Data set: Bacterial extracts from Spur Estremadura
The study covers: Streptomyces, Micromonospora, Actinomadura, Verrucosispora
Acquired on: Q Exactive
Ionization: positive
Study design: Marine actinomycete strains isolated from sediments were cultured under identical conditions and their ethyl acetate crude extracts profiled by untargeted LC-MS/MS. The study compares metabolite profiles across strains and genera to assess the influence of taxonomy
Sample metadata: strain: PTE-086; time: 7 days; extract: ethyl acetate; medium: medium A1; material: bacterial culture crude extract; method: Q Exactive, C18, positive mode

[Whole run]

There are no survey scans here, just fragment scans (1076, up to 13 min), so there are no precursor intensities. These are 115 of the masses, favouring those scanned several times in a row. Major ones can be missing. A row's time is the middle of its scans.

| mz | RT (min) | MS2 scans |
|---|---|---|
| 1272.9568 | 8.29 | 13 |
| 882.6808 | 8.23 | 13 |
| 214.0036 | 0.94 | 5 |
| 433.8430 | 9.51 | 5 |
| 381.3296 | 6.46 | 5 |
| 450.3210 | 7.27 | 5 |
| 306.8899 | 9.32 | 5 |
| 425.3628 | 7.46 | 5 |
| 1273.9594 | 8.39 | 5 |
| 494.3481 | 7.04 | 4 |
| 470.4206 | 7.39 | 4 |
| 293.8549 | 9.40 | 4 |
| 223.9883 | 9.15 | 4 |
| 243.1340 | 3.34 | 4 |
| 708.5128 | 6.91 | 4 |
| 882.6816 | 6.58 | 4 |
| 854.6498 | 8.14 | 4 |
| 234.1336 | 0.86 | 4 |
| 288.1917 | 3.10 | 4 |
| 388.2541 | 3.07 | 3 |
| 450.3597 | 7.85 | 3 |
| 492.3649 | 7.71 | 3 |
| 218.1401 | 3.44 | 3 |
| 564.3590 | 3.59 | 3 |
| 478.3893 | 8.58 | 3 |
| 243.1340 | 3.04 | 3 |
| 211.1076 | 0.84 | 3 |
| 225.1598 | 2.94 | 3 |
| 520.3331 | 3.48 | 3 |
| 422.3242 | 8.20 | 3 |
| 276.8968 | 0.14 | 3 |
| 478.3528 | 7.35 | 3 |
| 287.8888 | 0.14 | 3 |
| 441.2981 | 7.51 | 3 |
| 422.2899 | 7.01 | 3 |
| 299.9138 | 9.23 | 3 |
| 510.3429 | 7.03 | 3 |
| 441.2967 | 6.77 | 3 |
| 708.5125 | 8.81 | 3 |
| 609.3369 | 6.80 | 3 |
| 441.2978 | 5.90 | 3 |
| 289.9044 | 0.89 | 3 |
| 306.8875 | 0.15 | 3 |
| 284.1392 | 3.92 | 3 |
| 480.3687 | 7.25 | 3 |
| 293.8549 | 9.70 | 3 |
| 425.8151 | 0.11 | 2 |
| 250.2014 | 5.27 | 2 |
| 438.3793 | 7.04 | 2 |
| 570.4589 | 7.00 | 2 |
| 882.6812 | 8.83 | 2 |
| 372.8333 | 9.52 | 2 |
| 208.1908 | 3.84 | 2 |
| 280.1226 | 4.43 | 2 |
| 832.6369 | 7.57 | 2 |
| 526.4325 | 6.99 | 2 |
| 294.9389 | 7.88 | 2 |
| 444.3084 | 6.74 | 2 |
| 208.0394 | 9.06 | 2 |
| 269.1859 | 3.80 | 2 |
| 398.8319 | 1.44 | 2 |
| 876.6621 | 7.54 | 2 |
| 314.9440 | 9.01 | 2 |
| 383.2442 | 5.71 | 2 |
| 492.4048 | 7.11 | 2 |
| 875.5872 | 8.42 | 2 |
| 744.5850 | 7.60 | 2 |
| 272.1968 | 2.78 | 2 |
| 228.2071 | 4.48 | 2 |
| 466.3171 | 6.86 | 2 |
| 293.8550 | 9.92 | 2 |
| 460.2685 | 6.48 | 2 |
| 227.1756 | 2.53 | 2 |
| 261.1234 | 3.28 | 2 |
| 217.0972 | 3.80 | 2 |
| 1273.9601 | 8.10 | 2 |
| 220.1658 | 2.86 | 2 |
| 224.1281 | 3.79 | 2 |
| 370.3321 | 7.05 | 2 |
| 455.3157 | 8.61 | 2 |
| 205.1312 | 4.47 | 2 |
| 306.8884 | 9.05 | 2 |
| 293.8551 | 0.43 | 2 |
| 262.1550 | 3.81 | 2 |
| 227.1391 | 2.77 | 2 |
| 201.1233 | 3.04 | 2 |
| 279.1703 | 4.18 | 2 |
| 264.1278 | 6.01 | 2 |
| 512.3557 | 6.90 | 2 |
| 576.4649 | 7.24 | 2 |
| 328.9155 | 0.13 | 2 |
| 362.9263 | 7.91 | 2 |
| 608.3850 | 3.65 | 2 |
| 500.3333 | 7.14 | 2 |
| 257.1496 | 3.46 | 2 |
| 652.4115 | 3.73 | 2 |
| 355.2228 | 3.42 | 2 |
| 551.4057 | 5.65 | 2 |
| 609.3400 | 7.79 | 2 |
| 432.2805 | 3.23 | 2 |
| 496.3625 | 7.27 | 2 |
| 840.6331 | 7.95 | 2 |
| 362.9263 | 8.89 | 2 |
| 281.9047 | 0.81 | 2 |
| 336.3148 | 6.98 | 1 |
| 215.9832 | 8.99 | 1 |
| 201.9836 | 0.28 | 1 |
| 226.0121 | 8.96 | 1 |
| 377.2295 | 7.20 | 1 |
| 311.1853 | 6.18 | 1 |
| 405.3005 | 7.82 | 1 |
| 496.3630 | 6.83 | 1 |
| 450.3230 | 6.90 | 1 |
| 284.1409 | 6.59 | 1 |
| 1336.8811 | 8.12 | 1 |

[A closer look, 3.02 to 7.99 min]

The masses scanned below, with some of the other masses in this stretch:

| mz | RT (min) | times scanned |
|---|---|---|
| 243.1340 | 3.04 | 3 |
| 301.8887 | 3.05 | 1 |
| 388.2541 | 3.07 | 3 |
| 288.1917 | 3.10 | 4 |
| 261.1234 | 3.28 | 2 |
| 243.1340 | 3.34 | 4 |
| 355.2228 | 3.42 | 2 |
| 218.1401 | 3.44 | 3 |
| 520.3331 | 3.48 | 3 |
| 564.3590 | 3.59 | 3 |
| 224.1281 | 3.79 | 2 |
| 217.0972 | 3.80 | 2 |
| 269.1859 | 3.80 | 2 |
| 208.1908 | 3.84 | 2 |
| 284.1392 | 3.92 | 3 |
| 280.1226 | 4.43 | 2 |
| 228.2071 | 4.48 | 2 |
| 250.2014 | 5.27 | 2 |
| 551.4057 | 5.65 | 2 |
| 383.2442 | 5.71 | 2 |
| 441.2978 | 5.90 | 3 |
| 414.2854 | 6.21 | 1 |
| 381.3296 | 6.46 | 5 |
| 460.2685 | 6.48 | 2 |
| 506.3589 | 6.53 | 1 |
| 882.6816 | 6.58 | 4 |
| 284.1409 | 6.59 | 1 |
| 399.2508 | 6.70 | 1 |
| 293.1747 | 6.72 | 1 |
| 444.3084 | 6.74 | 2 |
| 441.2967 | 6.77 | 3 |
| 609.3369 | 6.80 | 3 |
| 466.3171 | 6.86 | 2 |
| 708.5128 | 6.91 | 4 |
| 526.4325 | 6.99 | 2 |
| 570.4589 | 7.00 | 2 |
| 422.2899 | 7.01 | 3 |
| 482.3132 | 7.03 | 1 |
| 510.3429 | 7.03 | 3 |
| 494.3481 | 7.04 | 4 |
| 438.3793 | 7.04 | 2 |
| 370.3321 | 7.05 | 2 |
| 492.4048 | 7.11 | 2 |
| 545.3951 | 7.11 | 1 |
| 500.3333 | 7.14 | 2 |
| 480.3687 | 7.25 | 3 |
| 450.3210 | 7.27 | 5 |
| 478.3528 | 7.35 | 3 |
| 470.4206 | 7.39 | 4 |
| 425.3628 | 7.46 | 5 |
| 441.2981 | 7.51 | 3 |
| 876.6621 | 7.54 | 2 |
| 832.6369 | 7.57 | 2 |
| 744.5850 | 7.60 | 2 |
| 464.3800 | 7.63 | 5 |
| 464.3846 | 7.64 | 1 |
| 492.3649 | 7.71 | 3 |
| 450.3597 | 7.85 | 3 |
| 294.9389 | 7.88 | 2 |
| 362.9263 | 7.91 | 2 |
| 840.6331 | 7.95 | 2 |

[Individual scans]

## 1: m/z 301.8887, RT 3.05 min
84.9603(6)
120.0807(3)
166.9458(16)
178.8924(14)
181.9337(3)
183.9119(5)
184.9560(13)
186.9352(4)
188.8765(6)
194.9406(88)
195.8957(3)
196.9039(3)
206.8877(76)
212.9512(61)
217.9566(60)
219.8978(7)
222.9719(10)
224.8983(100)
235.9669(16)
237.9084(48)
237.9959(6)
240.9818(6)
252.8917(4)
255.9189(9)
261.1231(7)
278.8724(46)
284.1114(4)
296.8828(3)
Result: Reads as inorganic or metal-containing ion. Estimated probability 0.80.

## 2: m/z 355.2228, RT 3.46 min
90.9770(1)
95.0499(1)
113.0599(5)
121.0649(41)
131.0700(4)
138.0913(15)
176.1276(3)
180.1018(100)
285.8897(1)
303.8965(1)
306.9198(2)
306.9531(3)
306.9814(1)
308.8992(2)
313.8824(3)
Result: Candidate ion formulas, none certain: C18H31N2O5+, score 0.77. If right, neutral C18H30N2O5, [M+H]+. Assuming C18H31N2O5+: peaks explained: 180.1018 C10H14NO2+, 138.0913 C8H12NO+, 121.0649 C8H9O+, 113.0599 C6H9O2+. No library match.

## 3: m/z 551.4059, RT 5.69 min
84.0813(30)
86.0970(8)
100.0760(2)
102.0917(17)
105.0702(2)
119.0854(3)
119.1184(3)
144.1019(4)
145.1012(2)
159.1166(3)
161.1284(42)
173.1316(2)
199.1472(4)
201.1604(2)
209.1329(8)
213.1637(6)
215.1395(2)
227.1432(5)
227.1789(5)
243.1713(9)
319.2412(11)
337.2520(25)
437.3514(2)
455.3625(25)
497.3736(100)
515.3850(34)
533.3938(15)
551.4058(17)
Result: Ion C31H55N2O6+, likely [M+H]+ of C31H54N2O6; structure open. Estimated probability 0.87. Class: Steroids and steroid derivatives.
Fragment ions: 84.0813 = C5H10N+; 86.0970 = C5H12N+; 102.0917 = C5H12NO+; 161.1284 = C7H17N2O2+; 209.1329 = C16H17+; 213.1637 = C16H21+; 227.1432 = C16H19O+; 227.1789 = C17H23+; 243.1713 = C12H23N2O3+; 455.3625 = C29H47N2O2+; 497.3736 = C31H49N2O3+ loss of 3 H2O; 515.3850 = C31H51N2O4+ loss of 2 H2O; 533.3938 = C31H53N2O5+ loss of H2O; 551.4058 = precursor
Structure candidates for C31H54N2O6 [M+H]+, most likely first: Murecholamide, CC(=O)N(O)CCCCCNC(=O)CCC(C)C1CCC2C3C(O)CC4CC(O)CCC4(C)C3CC(O)C12C, p=0.44; something else, p=0.56

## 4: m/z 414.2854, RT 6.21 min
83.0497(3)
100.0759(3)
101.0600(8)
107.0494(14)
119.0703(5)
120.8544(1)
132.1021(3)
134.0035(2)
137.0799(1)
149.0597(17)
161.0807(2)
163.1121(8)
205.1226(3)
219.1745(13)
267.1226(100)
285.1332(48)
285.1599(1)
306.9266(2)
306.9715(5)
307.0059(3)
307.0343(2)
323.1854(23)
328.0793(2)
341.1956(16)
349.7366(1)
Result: The ion is C22H40NO6+. Much of the strong signal is not assigned to this ion.

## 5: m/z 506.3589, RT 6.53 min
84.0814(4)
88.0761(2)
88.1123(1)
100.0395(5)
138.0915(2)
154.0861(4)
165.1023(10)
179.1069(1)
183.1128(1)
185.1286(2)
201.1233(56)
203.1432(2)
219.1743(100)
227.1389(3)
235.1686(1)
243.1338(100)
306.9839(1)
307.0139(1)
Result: Candidate ion formulas, none certain: C28H48N3O5+, score 0.50. If right, neutral C28H47N3O5, [M+H]+. Assuming C28H48N3O5+: fragment formulas: 243.1338 C11H19N2O4+, 219.1743 C15H23O+, 201.1233 C9H17N2O3+, 165.1023 C9H13N2O+, 154.0861 C8H12NO2+, 100.0395 C4H6NO2+, 84.0814 C5H10N+. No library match.

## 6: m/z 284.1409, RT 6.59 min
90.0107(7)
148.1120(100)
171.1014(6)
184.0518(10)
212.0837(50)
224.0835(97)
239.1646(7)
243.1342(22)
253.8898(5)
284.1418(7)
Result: Best ion formula, uncertain: C15H23ClNO2+. Estimated probability 0.64.
Fragment ions: 90.0107 = C3H5ClN+ loss of C12H18O2; 148.1120 = C10H14N+ loss of C5H9ClO2; 184.0518 = C9H11ClNO+ loss of C6H12O; 212.0837 = C11H15ClNO+ loss of C4H8O; 224.0835 = C12H15ClNO+ loss of C3H8O; 284.1418 = precursor
Structure candidates for C15H22ClNO2 [M+H]+, most likely first: CCc1cccc(C)c1N(COC(C)C)C(=O)CCl, p=0.26; Metolachlor, CCc1cccc(C)c1N(C(=O)CCl)C(C)COC, p=0.09; something else, p=0.65

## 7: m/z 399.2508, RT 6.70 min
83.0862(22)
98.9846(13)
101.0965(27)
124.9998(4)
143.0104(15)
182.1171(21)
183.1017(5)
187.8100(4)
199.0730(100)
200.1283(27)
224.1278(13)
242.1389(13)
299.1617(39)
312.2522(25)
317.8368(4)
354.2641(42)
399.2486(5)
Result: Tentatively Tri(butoxyethyl)phosphate, CCCCOCCOP(=O)(OCCOCCCC)OCCOCCCC or a related isomer (C18H39O7P, [M+H]+). Estimated probability 0.60.
Fragment ions: 83.0862 = C6H11+; 98.9846 = H4O4P+; 101.0965 = C6H13O+; 143.0104 = C2H8O5P+; 183.1017 = C10H15O3+; 199.0730 = C6H16O5P+; 299.1617 = C12H28O6P+ loss of C6H12O; 399.2486 = precursor
Structure candidates for C18H39O7P [M+H]+, most likely first: Tri(butoxyethyl)phosphate, CCCCOCCOP(=O)(OCCOCCCC)OCCOCCCC, p=0.46; tris[1-(2-methylpropoxy)ethyl] phosphate, CC(C)COC(C)OP(=O)(OC(C)OCC(C)C)OC(C)OCC(C)C, p=0.13; something else, p=0.41

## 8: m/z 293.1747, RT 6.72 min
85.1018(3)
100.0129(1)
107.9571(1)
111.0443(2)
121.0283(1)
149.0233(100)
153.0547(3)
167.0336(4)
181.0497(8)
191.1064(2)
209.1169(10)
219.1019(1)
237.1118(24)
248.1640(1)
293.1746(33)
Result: Ion C17H25O4+, likely [M+H]+ of C17H24O4; structure open. Estimated probability 0.87.
Fragment ions: 149.0233 = C8H5O3+ loss of C9H20O; 181.0497 = C9H9O4+ loss of C8H16; 209.1169 = C12H17O3+ loss of C5H8O; 237.1118 = C13H17O4+ loss of C4H8; 293.1746 = precursor

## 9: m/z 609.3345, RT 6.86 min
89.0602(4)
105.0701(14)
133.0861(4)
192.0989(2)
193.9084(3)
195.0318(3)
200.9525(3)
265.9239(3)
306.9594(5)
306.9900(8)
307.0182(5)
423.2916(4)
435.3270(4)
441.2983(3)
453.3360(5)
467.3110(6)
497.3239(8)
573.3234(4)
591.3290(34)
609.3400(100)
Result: Small ions: 133.0861 C6H13O3+, 105.0701 C8H9+, 89.0602 C4H9O2+. No formula scored well. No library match.

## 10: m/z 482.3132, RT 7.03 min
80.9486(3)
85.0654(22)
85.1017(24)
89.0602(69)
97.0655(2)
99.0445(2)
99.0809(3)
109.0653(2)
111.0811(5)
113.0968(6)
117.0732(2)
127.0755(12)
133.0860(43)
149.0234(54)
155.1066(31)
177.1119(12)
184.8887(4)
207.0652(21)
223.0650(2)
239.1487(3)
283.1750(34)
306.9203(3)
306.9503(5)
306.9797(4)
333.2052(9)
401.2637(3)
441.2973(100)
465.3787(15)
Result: Small ions: 133.0860 C6H13O3+, 127.0755 C7H11O2+, 113.0968 C7H13O+, 111.0811 C7H11O+, 89.0602 C4H9O2+, 85.1017 C6H13+, 85.0654 C5H9O+. Possible markers: 133.0860 (polyethylene glycol unit), 89.0602 (polyethylene glycol unit). No formula scored well. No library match.

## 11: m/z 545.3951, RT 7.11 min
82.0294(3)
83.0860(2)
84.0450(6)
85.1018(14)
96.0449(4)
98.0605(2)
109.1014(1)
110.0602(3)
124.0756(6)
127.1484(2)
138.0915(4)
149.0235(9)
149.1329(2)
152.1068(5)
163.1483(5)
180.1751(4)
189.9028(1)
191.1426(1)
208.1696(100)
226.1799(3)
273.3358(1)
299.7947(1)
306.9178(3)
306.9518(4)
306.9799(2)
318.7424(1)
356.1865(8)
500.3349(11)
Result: Small ions: 85.1018 C6H13+, 84.0450 C4H6NO+. Candidate ion formulas, none certain: C32H53N2O5+, score 0.40. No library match.

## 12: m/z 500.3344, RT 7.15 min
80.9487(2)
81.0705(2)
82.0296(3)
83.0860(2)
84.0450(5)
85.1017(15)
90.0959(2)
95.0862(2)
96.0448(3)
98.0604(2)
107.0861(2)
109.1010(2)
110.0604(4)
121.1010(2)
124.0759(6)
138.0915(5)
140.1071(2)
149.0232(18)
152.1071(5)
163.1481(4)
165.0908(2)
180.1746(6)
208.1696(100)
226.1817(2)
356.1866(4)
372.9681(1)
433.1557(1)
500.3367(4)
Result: Best ion formula, uncertain: C28H47NNaO5+. Another ion of the same compound would help confirm this. Estimated probability 0.73.
Fragment ions: 84.0450 = C4H6NO+; 85.1017 = C6H13+; 124.0759 = C7H10NO+; 138.0915 = C8H12NO+; 149.0232 = C8H5O3+; 152.1071 = C9H14NO+; 163.1481 = C12H19+; 180.1746 = C12H22N+; 208.1696 = C13H22NO+; 500.3367 = precursor

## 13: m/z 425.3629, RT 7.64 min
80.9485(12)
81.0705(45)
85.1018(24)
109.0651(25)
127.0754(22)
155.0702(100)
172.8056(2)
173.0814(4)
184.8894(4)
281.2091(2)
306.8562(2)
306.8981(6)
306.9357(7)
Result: Likely DINCH, CC(C)CCCCCCOC(=O)C1CCCCC1C(=O)OCCCCCCC(C)C (C26H48O4, [M+H]+). Estimated probability 0.81.
Fragment ions: 81.0705 = C6H9+; 85.1018 = C6H13+ (*CCCC(C)C); 109.0651 = C7H9O+; 127.0754 = C7H11O2+; 155.0702 = C8H11O3+
Structure candidates for C26H48O4 [M+H]+, most likely first: DINCH, CC(C)CCCCCCOC(=O)C1CCCCC1C(=O)OCCCCCCC(C)C, p=0.81; dinonyl cyclohexane-1,2-dicarboxylate, CCCCCCCCCOC(=O)C1CCCCC1C(=O)OCCCCCCCCC, p=0.04; something else, p=0.15

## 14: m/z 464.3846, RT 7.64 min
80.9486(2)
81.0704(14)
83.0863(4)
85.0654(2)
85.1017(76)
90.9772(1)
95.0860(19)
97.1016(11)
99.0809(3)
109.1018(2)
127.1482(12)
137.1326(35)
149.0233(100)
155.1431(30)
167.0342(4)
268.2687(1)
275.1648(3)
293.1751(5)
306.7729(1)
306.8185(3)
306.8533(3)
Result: Small ions: 137.1326 C10H17+, 127.1482 C9H19+, 97.1016 C7H13+, 95.0860 C7H11+, 85.1017 C6H13+, 81.0704 C6H9+. No formula scored well. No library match.

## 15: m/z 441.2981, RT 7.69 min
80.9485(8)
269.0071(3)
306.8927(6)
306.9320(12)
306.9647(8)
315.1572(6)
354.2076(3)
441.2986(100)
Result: Best ion formula, uncertain: C26H42NaO4+. This scan alone may not settle the call.

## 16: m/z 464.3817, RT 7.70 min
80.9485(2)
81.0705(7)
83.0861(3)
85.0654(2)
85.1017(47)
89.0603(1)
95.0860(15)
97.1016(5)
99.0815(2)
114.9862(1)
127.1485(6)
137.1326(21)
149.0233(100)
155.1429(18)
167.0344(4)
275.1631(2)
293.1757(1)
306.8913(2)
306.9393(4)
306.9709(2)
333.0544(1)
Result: Small ions: 137.1326 C10H17+, 127.1485 C9H19+, 97.1016 C7H13+, 95.0860 C7H11+, 85.1017 C6H13+, 81.0705 C6H9+. No formula scored well. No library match.

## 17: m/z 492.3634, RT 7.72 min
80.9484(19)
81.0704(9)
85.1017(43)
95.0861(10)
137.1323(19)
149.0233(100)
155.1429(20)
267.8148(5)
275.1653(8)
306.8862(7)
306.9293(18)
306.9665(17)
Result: Small ions: 137.1323 C10H17+, 95.0861 C7H11+, 85.1017 C6H13+, 81.0704 C6H9+. No formula scored well. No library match.

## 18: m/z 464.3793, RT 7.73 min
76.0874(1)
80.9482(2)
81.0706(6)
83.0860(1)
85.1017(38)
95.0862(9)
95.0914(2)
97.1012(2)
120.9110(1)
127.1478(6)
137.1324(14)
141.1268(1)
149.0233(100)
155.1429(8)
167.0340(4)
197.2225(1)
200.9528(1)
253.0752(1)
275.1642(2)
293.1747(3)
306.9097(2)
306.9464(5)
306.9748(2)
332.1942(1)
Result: Small ions: 137.1324 C10H17+, 127.1478 C9H19+, 95.0862 C7H11+, 85.1017 C6H13+, 81.0706 C6H9+. No formula scored well. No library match.

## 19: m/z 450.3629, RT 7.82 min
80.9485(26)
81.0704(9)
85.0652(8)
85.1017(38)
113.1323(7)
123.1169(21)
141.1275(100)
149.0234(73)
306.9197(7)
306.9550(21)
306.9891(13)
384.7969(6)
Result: Small ions: 141.1275 C9H17O+, 123.1169 C9H15+, 113.1323 C8H17+, 85.1017 C6H13+, 85.0652 C5H9O+, 81.0704 C6H9+. No formula scored well. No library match.

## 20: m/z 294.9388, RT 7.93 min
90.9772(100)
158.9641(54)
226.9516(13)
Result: Reads as salt cluster ion. Estimated probability 0.80.

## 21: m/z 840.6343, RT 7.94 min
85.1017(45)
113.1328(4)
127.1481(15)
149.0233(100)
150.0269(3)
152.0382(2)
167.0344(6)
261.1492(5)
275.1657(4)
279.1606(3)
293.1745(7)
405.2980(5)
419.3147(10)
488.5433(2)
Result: Small ions: 127.1481 C9H19+, 85.1017 C6H13+. No formula scored well. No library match.

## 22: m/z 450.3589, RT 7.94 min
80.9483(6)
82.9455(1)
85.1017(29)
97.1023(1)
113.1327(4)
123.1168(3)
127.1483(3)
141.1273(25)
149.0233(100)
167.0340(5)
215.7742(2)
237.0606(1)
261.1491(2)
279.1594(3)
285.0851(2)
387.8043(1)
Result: Best ion formula, uncertain: C27H48NO4+. This scan alone may not settle the call. Estimated probability 0.75.
Fragment ions: 85.1017 = C6H13+; 113.1327 = C8H17+; 141.1273 = C9H17O+; 149.0233 = C8H5O3+; 167.0340 = C8H7O4+

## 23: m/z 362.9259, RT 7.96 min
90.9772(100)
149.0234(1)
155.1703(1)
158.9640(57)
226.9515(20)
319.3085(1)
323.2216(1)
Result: Reads as salt cluster ion. Estimated probability 0.94.

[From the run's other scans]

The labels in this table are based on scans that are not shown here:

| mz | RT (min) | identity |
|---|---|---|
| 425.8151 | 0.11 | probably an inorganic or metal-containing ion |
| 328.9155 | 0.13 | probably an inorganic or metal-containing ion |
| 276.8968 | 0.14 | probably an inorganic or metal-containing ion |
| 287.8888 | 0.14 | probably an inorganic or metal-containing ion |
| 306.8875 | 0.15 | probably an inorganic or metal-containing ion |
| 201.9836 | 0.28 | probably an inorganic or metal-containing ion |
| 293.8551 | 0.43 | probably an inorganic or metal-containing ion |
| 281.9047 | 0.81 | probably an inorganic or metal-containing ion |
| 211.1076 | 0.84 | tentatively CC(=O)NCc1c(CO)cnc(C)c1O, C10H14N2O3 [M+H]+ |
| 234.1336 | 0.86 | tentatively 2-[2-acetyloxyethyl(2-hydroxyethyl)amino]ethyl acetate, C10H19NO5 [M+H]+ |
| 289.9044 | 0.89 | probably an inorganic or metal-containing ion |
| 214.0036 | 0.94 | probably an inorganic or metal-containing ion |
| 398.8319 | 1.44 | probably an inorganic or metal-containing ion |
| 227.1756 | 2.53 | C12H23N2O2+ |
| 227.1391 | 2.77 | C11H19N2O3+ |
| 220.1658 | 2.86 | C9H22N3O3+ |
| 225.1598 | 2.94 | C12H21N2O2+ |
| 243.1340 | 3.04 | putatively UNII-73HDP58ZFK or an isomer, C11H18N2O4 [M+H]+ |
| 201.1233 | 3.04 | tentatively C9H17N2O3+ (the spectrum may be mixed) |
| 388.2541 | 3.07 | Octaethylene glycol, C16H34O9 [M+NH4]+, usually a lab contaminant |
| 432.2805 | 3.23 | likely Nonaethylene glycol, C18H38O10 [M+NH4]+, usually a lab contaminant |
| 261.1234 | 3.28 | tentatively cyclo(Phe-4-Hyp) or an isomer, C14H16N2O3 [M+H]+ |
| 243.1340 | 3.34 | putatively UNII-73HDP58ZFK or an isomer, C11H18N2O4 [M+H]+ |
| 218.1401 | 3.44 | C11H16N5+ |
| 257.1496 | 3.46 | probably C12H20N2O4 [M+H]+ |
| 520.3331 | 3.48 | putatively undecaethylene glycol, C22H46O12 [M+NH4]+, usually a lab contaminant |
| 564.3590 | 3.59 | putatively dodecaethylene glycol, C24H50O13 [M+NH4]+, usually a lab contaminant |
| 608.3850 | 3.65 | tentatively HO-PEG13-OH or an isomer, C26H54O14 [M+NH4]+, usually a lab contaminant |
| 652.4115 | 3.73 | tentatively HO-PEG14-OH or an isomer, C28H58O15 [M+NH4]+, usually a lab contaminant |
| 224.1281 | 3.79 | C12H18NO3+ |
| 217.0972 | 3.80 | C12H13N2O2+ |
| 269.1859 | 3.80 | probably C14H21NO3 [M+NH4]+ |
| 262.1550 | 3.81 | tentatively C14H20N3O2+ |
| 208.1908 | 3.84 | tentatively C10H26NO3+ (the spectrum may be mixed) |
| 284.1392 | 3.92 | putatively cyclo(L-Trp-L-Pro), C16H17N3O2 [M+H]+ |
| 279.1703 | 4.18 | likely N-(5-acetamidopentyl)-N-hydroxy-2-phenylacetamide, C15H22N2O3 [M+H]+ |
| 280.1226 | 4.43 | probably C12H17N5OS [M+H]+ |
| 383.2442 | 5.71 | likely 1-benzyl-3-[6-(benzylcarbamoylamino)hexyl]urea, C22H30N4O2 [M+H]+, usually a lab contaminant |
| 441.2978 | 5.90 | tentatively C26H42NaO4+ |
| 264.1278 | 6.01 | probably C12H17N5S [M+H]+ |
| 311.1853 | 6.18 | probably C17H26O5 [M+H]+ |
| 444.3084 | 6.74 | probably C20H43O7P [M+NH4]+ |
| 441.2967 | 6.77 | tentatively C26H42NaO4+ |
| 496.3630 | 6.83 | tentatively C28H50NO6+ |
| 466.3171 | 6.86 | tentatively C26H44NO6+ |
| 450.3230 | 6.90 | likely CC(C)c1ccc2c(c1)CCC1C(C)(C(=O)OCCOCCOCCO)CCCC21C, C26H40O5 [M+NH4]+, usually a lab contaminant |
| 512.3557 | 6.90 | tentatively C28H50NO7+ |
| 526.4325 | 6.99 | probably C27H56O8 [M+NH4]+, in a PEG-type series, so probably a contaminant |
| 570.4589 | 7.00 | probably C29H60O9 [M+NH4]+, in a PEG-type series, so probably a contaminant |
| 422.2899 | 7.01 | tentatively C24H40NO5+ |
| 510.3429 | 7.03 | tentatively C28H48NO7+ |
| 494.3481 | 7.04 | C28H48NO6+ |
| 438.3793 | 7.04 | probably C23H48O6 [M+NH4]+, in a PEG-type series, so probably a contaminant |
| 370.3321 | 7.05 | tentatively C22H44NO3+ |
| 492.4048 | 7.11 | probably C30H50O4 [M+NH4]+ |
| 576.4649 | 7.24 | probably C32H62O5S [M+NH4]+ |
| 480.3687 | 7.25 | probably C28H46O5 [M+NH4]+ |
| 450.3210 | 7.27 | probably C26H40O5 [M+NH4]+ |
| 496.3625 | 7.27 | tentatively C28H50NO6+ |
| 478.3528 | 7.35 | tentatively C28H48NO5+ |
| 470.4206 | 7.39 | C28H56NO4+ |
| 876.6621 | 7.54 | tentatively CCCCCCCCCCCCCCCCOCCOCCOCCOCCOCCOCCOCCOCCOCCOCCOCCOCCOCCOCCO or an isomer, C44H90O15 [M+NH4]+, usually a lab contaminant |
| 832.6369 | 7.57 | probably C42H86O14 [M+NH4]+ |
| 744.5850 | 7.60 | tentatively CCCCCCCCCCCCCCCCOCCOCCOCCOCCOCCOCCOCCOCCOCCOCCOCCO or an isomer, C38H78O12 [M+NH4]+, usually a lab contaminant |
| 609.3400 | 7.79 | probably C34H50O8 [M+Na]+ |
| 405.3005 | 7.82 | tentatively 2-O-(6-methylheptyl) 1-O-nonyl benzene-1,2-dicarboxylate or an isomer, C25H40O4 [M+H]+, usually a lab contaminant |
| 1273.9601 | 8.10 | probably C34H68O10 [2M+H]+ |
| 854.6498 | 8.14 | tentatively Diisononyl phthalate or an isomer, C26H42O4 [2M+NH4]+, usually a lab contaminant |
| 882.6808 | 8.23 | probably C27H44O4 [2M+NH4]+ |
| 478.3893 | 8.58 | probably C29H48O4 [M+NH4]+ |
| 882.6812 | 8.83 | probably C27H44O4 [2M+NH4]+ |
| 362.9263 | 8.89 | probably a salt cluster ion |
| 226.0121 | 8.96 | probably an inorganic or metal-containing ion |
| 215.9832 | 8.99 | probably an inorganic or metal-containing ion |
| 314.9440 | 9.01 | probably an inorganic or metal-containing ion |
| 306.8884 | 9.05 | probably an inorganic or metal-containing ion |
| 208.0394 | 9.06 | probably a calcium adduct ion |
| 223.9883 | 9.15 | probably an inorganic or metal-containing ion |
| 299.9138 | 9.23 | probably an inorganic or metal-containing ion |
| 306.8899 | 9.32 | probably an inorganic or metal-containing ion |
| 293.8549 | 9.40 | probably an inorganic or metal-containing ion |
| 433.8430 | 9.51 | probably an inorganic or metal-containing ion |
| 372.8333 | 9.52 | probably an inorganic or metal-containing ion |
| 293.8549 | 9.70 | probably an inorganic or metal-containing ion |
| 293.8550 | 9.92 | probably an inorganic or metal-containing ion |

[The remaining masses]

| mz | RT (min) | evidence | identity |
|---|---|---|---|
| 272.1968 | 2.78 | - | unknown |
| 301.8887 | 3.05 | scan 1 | probably an inorganic or metal-containing ion |
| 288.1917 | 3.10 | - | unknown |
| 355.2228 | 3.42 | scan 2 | unknown |
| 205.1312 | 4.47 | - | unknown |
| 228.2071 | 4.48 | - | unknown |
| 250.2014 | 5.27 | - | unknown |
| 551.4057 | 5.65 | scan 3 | probably C31H54N2O6 [M+H]+ |
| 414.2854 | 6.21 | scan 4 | probably C22H40NO6+ (the spectrum may be mixed) |
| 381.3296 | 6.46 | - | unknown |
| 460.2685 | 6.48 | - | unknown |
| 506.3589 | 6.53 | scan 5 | unknown |
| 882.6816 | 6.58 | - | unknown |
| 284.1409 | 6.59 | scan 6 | tentatively C15H23ClNO2+ |
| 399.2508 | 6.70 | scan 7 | tentatively Tri(butoxyethyl)phosphate or an isomer, C18H39O7P [M+H]+, usually a lab contaminant |
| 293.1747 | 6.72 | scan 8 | probably C17H24O4 [M+H]+ |
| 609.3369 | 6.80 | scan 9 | unknown |
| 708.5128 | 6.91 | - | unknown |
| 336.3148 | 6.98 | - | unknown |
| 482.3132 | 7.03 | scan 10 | unknown |
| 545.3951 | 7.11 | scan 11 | unknown |
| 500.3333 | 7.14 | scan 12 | tentatively C28H47NNaO5+ |
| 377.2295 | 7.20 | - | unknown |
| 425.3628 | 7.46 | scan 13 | likely DINCH, C26H48O4 [M+H]+, usually a lab contaminant |
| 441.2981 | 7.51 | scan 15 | tentatively C26H42NaO4+ |
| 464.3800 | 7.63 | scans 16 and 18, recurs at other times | unknown (perhaps background, or a peak's tail) |
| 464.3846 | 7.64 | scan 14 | unknown |
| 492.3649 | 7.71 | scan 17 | unknown |
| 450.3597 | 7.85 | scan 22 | tentatively C27H48NO4+ |
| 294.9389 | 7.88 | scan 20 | probably a salt cluster ion |
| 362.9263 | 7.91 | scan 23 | probably a salt cluster ion |
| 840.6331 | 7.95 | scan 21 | unknown |
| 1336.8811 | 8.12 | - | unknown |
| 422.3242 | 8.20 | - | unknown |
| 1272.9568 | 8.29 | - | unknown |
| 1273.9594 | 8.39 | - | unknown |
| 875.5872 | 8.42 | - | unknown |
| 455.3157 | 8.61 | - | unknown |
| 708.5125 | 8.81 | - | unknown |